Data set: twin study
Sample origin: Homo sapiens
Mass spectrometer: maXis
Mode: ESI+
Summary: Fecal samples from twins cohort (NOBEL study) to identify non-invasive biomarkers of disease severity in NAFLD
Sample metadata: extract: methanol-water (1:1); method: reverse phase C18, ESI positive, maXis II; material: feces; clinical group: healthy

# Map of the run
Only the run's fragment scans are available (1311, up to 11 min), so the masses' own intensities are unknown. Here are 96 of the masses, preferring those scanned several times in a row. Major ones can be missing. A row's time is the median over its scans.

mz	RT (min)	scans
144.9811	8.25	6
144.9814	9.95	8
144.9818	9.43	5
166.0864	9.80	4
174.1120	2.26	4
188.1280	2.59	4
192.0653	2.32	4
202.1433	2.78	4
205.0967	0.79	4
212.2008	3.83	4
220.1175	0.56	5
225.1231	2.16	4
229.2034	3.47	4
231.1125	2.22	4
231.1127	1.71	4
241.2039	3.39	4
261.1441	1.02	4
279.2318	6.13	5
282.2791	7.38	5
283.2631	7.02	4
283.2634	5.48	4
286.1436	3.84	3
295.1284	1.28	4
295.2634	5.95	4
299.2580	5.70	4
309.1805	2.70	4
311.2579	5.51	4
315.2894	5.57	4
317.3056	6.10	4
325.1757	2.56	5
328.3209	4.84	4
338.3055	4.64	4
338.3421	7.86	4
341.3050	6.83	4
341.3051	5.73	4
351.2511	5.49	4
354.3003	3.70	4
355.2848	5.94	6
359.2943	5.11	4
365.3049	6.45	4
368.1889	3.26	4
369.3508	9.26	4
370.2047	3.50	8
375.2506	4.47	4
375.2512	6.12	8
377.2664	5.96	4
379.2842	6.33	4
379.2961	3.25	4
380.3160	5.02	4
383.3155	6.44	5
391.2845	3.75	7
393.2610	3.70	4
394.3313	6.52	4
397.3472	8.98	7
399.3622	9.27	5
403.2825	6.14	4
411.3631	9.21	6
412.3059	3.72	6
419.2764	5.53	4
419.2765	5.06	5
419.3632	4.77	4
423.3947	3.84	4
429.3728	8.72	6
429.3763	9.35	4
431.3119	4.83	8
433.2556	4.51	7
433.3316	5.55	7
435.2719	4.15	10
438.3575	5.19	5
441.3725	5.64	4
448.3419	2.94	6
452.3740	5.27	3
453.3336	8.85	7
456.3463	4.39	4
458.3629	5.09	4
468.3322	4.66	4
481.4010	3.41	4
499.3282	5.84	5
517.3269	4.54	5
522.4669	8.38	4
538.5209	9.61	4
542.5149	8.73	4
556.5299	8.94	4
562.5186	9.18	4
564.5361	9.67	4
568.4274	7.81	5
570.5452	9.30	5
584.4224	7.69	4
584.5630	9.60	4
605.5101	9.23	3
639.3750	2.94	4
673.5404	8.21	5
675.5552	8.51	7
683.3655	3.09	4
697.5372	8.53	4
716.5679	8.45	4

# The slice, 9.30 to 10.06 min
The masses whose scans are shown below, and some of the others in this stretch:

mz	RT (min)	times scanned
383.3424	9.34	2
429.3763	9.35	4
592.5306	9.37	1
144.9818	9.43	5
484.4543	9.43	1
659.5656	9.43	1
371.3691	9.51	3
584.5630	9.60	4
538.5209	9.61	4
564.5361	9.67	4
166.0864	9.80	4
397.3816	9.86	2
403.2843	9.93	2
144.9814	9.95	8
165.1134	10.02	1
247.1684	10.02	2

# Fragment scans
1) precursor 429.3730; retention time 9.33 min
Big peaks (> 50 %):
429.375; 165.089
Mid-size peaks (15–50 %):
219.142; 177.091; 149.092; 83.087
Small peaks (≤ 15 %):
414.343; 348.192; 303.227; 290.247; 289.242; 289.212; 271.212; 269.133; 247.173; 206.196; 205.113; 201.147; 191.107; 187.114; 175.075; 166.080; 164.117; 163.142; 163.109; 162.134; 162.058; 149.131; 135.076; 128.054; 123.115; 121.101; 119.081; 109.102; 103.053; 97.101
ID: By mass alone: 149.131 C11H17+, 121.101 C9H13+, 97.101 C7H13+. No confident formula. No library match.

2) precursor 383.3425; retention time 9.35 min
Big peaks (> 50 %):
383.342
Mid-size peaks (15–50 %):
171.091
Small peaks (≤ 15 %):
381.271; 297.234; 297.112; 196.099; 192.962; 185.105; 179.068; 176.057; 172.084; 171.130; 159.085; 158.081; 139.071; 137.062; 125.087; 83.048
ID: Ion formula probably C26H43N2+.

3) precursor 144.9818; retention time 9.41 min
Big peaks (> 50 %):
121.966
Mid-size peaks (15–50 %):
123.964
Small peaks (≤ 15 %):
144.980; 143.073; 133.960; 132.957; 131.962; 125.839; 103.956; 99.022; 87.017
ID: Likely inorganic or metal-containing ion. Estimated probability 0.80.

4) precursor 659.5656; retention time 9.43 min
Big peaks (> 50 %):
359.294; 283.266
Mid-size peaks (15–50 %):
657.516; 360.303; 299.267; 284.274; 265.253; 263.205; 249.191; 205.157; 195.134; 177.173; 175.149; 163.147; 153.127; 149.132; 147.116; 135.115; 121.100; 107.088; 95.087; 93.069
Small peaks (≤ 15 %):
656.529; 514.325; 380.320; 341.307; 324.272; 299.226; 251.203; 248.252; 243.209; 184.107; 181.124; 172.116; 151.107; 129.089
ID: Ion formula probably C42H75O5+. A better scan would help confirm this. Much of the strong signal is not assigned to this ion.

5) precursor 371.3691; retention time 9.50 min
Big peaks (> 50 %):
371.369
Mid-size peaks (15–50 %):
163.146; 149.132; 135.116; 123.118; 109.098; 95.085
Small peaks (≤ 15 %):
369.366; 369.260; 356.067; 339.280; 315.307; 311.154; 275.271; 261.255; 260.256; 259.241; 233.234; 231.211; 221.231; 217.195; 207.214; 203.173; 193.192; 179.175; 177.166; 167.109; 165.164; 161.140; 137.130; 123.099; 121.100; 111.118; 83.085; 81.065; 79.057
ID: Precursor loses C4H8 to 315.307. By mass alone: 165.164 C12H21+, 161.140 C6H17N4O+, 149.132 C11H17+, 135.116 C10H15+, 121.100 C9H13+, 95.085 C7H11+, 83.085 C6H11+. No confident formula. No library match.

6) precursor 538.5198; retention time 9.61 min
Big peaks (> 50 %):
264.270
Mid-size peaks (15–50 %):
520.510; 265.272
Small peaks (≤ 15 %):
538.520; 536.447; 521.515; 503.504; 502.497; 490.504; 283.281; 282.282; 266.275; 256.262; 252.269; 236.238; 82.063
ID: Composition C34H68NO3+; not identified further. A better scan would help confirm this.

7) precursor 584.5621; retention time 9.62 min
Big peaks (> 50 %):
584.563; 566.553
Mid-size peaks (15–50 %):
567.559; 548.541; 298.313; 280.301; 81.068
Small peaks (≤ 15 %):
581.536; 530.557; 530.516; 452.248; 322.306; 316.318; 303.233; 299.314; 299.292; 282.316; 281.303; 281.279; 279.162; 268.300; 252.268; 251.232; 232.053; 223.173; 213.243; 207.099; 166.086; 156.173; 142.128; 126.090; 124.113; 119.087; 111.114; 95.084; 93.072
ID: Composition C36H74NO4+; not identified further.

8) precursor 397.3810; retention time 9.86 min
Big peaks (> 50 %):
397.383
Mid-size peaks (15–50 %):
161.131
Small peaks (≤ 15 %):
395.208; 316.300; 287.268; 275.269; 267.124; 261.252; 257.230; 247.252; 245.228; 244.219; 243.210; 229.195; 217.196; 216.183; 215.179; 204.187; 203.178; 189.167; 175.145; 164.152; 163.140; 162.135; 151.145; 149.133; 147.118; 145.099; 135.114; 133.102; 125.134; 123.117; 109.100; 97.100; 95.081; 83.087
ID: Ion formula probably C29H49+.

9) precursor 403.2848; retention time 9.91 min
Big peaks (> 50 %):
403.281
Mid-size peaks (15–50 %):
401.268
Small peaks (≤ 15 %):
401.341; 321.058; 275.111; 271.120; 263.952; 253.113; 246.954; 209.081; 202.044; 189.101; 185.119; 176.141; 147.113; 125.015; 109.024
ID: Ion formula probably C23H40NaO4+. A better scan would help confirm this.

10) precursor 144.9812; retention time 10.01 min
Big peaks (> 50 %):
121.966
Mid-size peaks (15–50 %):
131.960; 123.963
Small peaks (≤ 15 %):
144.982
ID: Likely inorganic or metal-containing ion. Estimated probability 0.80.

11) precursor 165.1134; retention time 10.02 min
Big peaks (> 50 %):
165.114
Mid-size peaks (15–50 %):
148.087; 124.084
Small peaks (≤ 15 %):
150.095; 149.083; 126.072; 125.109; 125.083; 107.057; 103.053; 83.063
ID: Composition C8H13N4+; not identified further. A better scan would help confirm this.

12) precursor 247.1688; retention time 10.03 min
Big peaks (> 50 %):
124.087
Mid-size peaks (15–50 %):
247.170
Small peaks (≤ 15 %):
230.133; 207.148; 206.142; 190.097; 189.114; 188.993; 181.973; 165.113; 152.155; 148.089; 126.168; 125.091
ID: Ion formula probably C16H23O2+. A better scan would help confirm this. Estimated probability 0.90.

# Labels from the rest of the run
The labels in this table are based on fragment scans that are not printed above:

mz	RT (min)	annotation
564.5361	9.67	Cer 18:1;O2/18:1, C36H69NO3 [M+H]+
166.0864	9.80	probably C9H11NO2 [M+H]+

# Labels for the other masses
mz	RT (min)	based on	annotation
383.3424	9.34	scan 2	tentatively C26H43N2+
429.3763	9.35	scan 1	not assigned
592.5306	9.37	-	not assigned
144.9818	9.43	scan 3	probably an inorganic or metal-containing ion
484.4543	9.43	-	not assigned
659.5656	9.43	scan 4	tentatively C42H75O5+ (the spectrum may be mixed)
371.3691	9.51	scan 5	not assigned
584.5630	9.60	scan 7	probably C36H74NO4+
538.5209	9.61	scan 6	probably C34H68NO3+
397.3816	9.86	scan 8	tentatively C29H49+
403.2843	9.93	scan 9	tentatively C23H40NaO4+
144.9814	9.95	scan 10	probably an inorganic or metal-containing ion
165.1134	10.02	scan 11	probably C8H13N4+
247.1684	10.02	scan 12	tentatively C16H23O2+